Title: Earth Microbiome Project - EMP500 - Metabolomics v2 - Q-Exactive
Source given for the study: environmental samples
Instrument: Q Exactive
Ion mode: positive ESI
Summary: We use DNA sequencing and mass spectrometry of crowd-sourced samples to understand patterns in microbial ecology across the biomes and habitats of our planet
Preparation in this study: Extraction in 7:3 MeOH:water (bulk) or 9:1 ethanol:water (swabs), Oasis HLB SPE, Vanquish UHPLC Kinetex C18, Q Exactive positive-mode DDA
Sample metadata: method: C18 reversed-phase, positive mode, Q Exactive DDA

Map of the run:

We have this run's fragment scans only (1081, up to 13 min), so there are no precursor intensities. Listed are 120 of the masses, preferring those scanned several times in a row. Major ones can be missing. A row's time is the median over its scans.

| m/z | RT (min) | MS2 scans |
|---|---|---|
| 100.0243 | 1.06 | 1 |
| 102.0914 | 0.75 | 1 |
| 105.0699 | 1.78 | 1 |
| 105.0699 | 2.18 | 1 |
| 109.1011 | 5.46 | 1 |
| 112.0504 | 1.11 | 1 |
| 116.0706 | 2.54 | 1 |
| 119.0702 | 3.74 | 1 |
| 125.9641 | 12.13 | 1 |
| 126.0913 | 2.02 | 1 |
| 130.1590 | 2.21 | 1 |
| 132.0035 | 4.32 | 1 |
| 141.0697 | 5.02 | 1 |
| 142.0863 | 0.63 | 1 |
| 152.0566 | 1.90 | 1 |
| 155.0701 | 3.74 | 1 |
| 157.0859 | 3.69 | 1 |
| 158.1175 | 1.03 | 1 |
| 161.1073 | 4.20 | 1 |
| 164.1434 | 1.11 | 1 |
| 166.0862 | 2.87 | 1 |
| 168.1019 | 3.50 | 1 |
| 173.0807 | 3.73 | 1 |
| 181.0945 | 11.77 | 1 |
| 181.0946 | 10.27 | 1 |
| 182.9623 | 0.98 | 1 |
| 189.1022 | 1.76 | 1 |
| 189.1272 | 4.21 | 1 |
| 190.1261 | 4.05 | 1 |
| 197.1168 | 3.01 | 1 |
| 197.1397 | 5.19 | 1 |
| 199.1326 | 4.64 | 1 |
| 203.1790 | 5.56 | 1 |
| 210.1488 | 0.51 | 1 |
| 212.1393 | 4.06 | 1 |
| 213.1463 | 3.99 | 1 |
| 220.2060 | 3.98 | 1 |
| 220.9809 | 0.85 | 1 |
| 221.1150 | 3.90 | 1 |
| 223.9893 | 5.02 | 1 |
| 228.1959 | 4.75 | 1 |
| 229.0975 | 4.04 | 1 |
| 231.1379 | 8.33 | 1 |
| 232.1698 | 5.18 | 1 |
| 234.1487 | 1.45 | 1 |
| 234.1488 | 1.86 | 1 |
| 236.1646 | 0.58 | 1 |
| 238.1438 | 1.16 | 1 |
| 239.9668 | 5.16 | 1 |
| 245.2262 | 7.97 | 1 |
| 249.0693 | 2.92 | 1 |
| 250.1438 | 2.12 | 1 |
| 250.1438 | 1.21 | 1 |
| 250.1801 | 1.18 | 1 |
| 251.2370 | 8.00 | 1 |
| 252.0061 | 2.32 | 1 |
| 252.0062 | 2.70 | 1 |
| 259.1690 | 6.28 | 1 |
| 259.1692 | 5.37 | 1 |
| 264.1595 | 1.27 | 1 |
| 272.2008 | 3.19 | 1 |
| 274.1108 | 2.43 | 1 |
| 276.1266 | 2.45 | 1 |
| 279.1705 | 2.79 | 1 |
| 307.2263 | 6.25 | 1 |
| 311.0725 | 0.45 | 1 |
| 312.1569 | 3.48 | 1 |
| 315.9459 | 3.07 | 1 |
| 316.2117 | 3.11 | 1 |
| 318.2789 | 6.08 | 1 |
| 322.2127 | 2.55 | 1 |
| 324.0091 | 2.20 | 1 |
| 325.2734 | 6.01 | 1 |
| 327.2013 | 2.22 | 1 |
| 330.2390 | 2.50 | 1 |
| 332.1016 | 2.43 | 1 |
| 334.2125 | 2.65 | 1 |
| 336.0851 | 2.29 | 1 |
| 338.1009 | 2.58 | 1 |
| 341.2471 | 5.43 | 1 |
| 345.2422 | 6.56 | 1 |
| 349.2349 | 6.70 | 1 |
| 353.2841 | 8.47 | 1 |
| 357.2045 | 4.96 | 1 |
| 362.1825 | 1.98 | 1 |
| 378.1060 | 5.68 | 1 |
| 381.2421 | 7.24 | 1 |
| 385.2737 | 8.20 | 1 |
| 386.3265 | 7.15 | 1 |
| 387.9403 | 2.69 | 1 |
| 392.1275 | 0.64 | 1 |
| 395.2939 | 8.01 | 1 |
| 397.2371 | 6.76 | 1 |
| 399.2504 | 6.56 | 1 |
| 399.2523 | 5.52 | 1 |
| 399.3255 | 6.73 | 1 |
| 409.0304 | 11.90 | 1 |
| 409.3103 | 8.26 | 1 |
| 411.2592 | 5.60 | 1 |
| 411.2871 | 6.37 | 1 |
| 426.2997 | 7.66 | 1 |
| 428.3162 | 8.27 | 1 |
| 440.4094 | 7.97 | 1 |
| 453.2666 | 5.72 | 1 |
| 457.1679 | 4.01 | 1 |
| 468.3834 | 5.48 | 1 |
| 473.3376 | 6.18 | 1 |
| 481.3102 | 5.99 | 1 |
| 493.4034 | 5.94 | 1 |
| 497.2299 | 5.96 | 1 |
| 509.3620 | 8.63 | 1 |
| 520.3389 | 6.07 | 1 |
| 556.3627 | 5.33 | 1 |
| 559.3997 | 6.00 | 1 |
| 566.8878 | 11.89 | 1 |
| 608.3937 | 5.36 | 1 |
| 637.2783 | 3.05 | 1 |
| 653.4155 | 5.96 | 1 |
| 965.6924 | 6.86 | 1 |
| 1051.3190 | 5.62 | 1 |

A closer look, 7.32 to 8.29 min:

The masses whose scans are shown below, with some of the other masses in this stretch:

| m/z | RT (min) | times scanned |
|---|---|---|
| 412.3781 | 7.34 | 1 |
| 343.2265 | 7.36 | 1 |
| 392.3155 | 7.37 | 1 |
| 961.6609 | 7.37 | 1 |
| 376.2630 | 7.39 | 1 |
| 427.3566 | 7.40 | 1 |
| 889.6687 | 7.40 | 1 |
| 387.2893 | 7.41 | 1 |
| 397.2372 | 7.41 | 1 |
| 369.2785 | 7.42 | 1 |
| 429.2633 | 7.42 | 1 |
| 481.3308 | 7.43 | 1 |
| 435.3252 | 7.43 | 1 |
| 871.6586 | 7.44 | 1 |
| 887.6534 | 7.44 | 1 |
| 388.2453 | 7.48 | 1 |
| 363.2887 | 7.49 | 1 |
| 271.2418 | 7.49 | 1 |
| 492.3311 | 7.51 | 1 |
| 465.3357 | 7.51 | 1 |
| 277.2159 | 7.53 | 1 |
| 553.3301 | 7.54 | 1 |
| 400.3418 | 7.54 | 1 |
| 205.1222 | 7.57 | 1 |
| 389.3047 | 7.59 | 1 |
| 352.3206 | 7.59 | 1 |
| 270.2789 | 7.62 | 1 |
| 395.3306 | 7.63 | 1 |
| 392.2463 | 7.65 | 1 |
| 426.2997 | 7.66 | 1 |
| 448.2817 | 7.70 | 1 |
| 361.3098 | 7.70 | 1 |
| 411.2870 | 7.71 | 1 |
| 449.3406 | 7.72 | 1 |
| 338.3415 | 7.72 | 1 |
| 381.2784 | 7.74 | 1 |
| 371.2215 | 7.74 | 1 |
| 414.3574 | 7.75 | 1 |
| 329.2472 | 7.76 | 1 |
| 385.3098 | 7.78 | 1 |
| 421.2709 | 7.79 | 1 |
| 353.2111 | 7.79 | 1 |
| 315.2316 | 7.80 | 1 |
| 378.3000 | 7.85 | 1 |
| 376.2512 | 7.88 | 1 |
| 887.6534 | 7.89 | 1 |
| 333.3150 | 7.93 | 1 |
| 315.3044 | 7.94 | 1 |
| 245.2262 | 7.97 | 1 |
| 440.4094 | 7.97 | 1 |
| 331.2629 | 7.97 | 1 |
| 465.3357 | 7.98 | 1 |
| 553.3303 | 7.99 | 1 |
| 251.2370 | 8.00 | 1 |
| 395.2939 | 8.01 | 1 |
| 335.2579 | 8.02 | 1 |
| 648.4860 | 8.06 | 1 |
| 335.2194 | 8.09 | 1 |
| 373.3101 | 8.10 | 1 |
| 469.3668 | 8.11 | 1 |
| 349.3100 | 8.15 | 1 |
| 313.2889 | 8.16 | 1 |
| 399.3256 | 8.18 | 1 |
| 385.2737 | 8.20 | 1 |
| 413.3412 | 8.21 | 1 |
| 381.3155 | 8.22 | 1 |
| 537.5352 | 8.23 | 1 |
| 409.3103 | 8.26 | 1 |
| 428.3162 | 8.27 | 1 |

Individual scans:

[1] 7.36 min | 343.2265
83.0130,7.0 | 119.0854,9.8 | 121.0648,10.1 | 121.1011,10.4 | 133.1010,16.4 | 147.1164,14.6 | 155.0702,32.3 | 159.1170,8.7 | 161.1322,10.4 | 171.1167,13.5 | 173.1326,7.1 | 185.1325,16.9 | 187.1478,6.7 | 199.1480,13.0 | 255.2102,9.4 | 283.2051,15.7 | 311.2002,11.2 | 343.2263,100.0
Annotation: Fragments: 185.1325 C14H17+, 155.0702 C8H11O3+. The ion is C22H31O3+.
Structure candidates for C22H30O3 [M+H]+, most likely first: 9,10-Deoxytridachione, CCC=C(C)C1C(C)=CC(C)=CC1(C)c1oc(OC)c(C)c(=O)c1C: 0.24; CCC1C2(C)C=C(C)C=C(C)C2C1(C)c1oc(OC)c(C)c(=O)c1C: 0.05; CCC=C(C)C=C(C)C=C(C)C=C(C)c1oc(OC)c(C)c(=O)c1C: 0.04; none of these: 0.67

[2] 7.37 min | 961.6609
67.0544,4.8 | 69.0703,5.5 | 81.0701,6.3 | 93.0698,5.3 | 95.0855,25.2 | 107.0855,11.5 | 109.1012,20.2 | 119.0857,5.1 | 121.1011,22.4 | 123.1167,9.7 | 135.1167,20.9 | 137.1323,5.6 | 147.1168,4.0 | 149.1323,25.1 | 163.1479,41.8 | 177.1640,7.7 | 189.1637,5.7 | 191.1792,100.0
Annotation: Low-mass fragments fit 163.1479 C12H19+, 149.1323 C11H17+, 135.1167 C10H15+, 121.1011 C9H13+, 95.0855 C7H11+. No confident formula. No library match.

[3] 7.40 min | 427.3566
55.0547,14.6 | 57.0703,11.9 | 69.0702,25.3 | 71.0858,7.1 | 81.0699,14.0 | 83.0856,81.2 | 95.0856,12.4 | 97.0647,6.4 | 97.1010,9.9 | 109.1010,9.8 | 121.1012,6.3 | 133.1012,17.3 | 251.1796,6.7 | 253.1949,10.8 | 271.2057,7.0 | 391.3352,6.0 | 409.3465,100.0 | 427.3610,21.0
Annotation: Assigned product ions: 409.3465 C29H45O+, 133.1012 C10H13+, 83.0856 C6H11+, 69.0702 C5H9+. C29H47O2+; most likely C29H46O2 as [M+H]+. No structure assigned. Likely class: Steroids and steroid derivatives.
Structure candidates for C29H46O2 [M+H]+, most likely first: 7-Oxostigmasterol, CCC(C=CC(C)C1CCC2C3C(=O)C=C4CC(O)CCC4(C)C3CCC12C)C(C)C: 0.16; 6-Hydroxystigmasta-4,22-dien-3-one, CCC(C=CC(C)C1CCC2C3CC(O)C4=CC(=O)CCC4(C)C3CCC12C)C(C)C: 0.13; CCC(C=CC(C)C1CCC2C3CC(=O)C4CC5OC5CC4(C)C3CCC12C)C(C)C: 0.10; none of these: 0.61

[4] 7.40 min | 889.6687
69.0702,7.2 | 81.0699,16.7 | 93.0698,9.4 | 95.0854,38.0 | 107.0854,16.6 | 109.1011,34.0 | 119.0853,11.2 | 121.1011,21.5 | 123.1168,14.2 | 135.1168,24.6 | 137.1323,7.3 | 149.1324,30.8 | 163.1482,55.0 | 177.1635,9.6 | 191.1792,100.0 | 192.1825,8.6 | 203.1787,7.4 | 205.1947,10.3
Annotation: Low-mass fragments fit 163.1482 C12H19+, 149.1324 C11H17+, 135.1168 C10H15+, 109.1011 C8H13+, 95.0854 C7H11+. No confident formula. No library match.

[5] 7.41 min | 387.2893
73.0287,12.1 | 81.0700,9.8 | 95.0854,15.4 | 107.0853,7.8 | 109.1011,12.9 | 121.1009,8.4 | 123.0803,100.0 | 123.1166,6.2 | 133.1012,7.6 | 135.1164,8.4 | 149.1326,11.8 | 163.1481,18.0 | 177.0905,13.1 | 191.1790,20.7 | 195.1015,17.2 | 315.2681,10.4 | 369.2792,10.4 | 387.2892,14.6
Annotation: The ion is C25H39O3+.

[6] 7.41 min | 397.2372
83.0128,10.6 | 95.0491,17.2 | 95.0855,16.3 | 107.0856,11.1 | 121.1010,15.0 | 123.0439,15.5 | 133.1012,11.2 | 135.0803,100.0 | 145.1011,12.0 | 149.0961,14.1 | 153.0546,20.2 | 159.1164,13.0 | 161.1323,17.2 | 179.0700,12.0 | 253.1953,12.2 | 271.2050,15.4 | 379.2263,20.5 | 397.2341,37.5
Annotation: Peaks explained: 161.1323 C12H17+, 153.0546 C8H9O3+, 135.0803 C9H11O+, 95.0491 C6H7O+. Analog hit: a known compound | CC(=CCCc1ccoc1)CCC=C(C)CCCC(C)=Cc1oc(O)c(C)c1O | [M+H]+ | delta -2.0157 | -H2. That gives C25H32O4 ([M+H]+). The link is tentative.

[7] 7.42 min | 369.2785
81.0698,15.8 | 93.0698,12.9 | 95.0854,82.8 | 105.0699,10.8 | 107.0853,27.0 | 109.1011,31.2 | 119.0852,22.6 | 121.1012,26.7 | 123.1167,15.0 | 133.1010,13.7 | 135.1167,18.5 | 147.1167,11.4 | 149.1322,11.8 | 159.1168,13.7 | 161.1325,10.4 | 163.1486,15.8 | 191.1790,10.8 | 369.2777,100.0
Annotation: The ion is C25H37O2+.
Structure candidates, most likely first: Variecolin, C=C(C)C1CCC2(C)CCC3(C)CC4C(C)CC(=O)C4C(C=O)=CCC3C12 as [M+H]+: 0.06; CC1=CCC2(C)C(=O)C3OCC(C)C3C2CC=C(C)C(O)CCC(C)=CCC1 as [M+H-H2O]+: 0.06; none of these: 0.88

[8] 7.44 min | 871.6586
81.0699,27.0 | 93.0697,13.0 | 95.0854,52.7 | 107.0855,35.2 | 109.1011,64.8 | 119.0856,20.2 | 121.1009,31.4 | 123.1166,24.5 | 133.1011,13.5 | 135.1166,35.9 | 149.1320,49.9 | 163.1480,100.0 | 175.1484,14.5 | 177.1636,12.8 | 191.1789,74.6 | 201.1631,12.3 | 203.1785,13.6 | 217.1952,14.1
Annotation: Best ion formula, uncertain: C58H88NaO4+. Another ion of the same compound would help confirm this.

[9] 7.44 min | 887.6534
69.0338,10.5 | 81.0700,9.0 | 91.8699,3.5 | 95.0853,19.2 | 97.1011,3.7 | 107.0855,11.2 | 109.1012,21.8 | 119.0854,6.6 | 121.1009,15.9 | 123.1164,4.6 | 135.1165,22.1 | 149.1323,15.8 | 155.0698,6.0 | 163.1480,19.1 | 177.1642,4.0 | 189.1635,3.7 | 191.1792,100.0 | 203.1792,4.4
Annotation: Low-mass fragments fit 163.1480 C12H19+, 135.1165 C10H15+, 121.1009 C9H13+, 109.1012 C8H13+, 95.0853 C7H11+. No confident formula. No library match.

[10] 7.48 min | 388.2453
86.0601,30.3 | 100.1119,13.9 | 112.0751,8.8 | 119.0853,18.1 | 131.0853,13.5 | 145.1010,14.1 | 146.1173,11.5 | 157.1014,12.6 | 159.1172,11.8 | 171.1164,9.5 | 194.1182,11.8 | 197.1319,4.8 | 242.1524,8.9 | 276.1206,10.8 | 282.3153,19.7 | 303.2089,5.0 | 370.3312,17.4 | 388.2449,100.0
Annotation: Low-mass fragments fit 145.1010 C11H13+, 131.0853 C10H11+, 119.0853 C9H11+, 100.1119 C6H14N+, 86.0601 C4H8NO+. No confident formula. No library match.

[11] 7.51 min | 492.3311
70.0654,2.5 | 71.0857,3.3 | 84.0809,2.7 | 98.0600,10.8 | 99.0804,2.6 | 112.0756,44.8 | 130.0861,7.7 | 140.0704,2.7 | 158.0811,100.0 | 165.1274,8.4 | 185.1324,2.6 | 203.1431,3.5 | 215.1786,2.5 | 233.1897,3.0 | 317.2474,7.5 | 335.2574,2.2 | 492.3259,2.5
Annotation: Low-mass fragments fit 165.1274 C11H17O+, 158.0811 C7H12NO3+, 130.0861 C6H12NO2+, 112.0756 C6H10NO+, 98.0600 C5H8NO+. Formula candidates: C28H46NO6+, score 0.88. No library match.

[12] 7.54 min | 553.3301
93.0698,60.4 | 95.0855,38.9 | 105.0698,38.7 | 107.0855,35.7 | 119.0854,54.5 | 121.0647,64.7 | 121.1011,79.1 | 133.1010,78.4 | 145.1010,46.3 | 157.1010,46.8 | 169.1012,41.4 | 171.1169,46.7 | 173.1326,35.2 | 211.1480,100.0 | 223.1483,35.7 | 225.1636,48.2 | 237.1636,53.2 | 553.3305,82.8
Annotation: Formula candidates: C37H45O4+, score 0.68. Top candidate: [M+H]+ of C37H44O4. Assuming C37H45O4+: assigned product ions: 211.1480 C16H19+, 133.1010 C10H13+, 121.1011 C9H13+, 121.0647 C8H9O+. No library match.

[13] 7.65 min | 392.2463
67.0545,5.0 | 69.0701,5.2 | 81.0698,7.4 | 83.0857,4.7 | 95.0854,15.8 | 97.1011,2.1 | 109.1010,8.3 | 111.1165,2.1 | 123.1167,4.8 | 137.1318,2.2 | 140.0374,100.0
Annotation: Assigned product ions: 140.0374 C3H10NO3S+, 109.1010 C8H13+, 95.0854 C7H11+, 81.0698 C6H9+. Best ion formula, uncertain: C19H38NO5S+.

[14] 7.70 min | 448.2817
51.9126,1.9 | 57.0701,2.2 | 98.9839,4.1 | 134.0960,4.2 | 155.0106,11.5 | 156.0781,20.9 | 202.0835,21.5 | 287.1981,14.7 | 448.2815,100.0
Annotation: Fragments: 287.1981 C17H28NaO2+, 202.0835 C10H13NNaO2+, 156.0781 C9H11NNa+. C27H39NNaO3+; most likely C27H39NO3 as [M+Na]+. No structure assigned.
Structure candidates for C27H39NO3 [M+Na]+, most likely first: Spongidepsin, C#CCCCC1CC(C)CCC(C)CC(C)C(=O)N(C)C(Cc2ccccc2)C(=O)O1: 0.26; none of these: 0.74

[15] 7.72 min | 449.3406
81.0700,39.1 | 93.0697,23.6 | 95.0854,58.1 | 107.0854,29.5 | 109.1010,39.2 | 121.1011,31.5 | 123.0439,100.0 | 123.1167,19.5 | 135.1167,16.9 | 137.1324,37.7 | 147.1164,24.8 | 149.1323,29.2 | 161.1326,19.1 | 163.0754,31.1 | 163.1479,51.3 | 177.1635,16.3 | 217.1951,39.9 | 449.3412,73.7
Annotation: Best ion formula, uncertain: C31H45O2+.

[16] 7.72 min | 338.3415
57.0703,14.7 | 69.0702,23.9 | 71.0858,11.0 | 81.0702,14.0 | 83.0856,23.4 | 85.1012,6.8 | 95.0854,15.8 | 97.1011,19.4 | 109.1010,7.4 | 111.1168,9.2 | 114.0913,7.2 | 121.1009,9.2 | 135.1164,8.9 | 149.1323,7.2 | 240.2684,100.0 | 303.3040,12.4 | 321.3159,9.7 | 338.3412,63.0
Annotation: Losses from the precursor: H2O + NH3 to 303.3040. Likely the lipid FA 22:1 amide (C22H43NO, [M+H]+).

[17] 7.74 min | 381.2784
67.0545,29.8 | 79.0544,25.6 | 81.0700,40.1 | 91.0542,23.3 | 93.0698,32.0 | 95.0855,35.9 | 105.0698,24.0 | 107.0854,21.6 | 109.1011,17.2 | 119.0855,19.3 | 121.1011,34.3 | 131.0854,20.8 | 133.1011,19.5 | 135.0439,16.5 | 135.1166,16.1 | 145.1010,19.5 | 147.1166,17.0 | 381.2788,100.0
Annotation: The ion is C26H37O2+.

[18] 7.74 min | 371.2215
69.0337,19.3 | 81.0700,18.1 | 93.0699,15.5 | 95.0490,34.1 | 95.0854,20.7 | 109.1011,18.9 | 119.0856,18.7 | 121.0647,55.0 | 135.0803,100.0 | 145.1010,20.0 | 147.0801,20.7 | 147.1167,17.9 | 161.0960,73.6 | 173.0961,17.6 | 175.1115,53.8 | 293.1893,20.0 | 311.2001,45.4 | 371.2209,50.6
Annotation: The ion is C23H31O4+.

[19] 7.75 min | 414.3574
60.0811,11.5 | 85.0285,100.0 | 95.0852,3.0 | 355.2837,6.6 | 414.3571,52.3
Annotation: Assigned product ions: 355.2837 C21H39O4+, 85.0285 C4H5O2+, 60.0811 C3H10N+. Level 3: CAR 17:0 | C24H47NO4 | [M+H]+.

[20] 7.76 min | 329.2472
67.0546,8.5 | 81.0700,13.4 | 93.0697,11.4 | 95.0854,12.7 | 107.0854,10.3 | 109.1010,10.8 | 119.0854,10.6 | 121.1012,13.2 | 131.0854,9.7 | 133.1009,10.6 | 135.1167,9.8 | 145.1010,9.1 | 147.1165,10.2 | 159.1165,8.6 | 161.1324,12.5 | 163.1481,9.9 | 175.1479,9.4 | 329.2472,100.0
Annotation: Peaks explained: 121.1012 C9H13+, 81.0700 C6H9+. The ion is C22H33O2+. Likely class: Fatty Acyls.

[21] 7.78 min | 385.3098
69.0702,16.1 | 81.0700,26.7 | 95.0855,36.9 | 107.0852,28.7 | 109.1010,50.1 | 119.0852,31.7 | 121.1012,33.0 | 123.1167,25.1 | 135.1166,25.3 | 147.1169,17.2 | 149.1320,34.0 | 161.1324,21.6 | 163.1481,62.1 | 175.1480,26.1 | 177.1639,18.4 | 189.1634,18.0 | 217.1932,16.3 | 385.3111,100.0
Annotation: The ion is C26H41O2+. Likely class: Steroids and steroid derivatives.

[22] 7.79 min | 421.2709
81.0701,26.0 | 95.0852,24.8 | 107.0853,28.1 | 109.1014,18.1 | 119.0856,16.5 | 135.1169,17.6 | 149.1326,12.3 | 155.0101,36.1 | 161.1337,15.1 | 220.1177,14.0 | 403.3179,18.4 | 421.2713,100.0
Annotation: A weak lead: LPA O-18:2, C21H41O6P, [M+H]+.

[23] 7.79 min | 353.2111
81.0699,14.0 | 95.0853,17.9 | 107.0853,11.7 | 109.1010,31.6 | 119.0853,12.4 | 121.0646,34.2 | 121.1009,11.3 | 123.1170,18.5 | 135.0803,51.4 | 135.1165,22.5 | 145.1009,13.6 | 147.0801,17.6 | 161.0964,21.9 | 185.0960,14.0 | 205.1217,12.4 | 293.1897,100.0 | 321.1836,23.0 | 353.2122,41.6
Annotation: Fragments: 293.1897 C21H25O+, 135.0803 C9H11O+, 121.0646 C8H9O+. The ion is C23H29O3+.

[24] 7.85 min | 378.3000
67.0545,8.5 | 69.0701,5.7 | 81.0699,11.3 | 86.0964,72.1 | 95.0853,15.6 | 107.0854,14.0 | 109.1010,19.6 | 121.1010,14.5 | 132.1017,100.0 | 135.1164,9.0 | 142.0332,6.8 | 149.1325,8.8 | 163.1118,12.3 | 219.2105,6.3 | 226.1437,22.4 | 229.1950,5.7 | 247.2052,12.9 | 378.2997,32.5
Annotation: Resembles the [M+H]+ spectrum of FA 17:1 amide of leucine (m/z 382.3316); the precursor differs by -H4. Formula C23H39NO3, [M+H]+. Probably four fewer hydrogens (two more double bonds or rings); the site is not known. Treat the relationship as a lead only.

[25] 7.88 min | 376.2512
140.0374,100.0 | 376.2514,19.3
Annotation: Likely 2-[[(Z)-hexadec-9-enoyl]-methylamino]ethanesulfonic acid, CCCCCCC=CCCCCCCCC(=O)N(C)CCS(=O)(=O)O or a close isomer (C19H37NO4S, [M+H]+).

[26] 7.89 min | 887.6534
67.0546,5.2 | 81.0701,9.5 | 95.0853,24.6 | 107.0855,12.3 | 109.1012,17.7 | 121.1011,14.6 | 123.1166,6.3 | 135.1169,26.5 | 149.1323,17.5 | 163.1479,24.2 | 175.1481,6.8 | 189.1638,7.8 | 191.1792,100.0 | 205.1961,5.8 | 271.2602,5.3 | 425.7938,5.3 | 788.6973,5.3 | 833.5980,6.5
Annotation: Low-mass fragments fit 163.1479 C12H19+, 149.1323 C11H17+, 135.1169 C10H15+, 109.1012 C8H13+, 95.0853 C7H11+. No confident formula. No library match.

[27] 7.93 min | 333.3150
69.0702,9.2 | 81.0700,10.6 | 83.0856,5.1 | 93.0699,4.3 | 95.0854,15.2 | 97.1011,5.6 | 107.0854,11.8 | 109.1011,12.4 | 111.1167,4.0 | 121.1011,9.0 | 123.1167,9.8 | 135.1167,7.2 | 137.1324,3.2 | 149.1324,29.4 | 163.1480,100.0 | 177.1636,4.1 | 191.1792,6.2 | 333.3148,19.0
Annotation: The ion is C23H41O+.

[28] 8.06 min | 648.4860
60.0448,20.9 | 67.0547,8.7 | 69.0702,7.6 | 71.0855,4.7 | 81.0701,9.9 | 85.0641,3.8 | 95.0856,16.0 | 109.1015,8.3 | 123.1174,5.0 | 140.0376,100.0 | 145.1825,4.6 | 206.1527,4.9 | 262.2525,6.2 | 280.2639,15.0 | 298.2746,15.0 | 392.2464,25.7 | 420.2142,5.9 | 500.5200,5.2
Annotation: Low-mass fragments fit 109.1015 C8H13+, 95.0856 C7H11+, 81.0701 C6H9+, 67.0547 C5H7+, 60.0448 C2H6NO+. Formula candidates: C35H70NO7S+, score 0.84. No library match.

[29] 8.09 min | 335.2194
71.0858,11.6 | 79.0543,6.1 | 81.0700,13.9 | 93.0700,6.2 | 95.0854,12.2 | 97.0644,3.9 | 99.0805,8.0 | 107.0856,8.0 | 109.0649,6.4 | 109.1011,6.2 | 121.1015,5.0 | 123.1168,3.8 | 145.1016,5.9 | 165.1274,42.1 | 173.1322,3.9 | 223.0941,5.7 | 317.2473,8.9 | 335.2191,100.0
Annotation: C18H32NaO4+; most likely C18H32O4 as [M+Na]+. No structure assigned. A better scan would help confirm this.

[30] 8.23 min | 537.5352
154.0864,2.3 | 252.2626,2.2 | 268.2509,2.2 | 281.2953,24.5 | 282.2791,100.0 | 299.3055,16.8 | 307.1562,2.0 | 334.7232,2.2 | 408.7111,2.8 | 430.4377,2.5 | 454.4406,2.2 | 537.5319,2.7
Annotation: Assigned product ions: 299.3055 C18H39N2O+, 282.2791 C18H36NO+, 281.2953 C18H37N2+. Likely N-[2-(hexadecanoylamino)ethyl]hexadecanamide, CCCCCCCCCCCCCCCC(=O)NCCNC(=O)CCCCCCCCCCCCCCC or a close isomer (C34H68N2O2, [M+H]+). Likely class: Fatty Acyls.

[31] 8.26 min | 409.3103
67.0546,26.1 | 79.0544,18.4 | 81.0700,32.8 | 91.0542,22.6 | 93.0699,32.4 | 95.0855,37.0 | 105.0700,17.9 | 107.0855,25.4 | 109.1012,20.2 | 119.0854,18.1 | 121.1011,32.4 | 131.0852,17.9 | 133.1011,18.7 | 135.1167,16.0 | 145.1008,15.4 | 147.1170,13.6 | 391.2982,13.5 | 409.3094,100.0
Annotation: Low-mass fragments fit 121.1011 C9H13+, 95.0855 C7H11+, 93.0699 C7H9+, 81.0700 C6H9+, 67.0546 C5H7+. No confident formula. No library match.

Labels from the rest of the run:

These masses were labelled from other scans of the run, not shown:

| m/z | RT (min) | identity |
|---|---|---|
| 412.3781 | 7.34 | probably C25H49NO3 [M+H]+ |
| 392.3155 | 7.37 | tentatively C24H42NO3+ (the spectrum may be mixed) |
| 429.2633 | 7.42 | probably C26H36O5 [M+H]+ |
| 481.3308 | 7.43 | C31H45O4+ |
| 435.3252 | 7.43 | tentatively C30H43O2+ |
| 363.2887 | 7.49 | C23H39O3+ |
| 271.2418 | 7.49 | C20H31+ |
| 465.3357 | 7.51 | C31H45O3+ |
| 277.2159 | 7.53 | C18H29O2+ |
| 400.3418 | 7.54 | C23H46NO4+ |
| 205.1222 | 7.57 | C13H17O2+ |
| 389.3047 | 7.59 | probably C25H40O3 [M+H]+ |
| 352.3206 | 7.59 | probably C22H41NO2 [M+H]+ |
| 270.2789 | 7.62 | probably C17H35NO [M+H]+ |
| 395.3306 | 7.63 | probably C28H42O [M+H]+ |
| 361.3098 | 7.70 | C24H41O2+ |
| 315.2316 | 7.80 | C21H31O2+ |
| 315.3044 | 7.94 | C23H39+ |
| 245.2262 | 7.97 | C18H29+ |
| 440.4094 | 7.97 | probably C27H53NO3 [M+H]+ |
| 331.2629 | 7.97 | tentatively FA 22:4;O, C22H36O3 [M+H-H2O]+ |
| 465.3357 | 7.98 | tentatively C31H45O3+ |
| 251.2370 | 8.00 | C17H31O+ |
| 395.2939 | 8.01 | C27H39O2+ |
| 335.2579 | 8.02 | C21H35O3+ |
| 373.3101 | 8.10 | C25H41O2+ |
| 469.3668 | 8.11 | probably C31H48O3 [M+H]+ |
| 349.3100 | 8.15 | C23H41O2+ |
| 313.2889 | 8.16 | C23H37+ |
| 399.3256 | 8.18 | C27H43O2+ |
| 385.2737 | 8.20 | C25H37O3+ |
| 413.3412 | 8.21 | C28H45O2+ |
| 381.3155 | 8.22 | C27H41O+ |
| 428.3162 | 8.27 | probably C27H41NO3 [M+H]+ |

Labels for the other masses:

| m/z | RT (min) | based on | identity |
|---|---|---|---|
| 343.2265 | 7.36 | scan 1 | C22H31O3+ |
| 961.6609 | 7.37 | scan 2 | unknown |
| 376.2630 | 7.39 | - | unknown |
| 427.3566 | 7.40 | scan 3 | probably C29H46O2 [M+H]+ |
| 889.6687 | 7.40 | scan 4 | unknown |
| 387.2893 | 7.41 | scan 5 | C25H39O3+ |
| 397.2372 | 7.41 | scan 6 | probably C25H32O4 [M+H]+ |
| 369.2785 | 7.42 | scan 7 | C25H37O2+ |
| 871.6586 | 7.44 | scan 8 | tentatively C58H88NaO4+ |
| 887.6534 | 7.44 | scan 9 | unknown |
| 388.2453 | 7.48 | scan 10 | unknown |
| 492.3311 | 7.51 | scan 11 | unknown |
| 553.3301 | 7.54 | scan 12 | unknown |
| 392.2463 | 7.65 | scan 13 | tentatively C19H38NO5S+ |
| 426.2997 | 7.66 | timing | probably [M+H]+ of the molecule that gives 448.2817 (C27H39NO3) |
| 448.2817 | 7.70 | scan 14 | probably C27H39NO3 [M+Na]+ |
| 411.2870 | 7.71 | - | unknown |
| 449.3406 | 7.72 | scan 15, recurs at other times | tentatively C31H45O2+ (perhaps background, or a peak's tail) |
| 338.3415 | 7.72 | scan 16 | likely FA 22:1 amide, C22H43NO [M+H]+, usually a lab contaminant |
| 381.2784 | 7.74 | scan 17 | C26H37O2+ |
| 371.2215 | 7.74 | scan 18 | C23H31O4+ |
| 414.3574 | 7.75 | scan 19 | CAR 17:0, C24H47NO4 [M+H]+ |
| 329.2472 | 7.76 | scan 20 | C22H33O2+ |
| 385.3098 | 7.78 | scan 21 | C26H41O2+ |
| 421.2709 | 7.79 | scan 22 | tentatively LPA O-18:2, C21H41O6P [M+H]+ |
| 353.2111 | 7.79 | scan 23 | C23H29O3+ |
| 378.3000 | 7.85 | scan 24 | probably C23H39NO3 [M+H]+ |
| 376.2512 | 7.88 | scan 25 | likely 2-[[(Z)-hexadec-9-enoyl]-methylamino]ethanesulfonic acid or an isomer, C19H37NO4S [M+H]+, usually a lab contaminant |
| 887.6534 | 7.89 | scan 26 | unknown |
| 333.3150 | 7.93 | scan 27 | C23H41O+ |
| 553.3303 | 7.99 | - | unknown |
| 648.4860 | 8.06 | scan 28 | unknown |
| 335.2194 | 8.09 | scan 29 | probably C18H32O4 [M+Na]+ |
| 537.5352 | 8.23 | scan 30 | likely N-[2-(hexadecanoylamino)ethyl]hexadecanamide or an isomer, C34H68N2O2 [M+H]+, usually a lab contaminant |
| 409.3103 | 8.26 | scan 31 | unknown |

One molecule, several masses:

- At 7.70 min, 2 masses probably come from one molecule, C27H39NO3: 448.2817 [M+Na]+ and 426.2997 [M+H]+.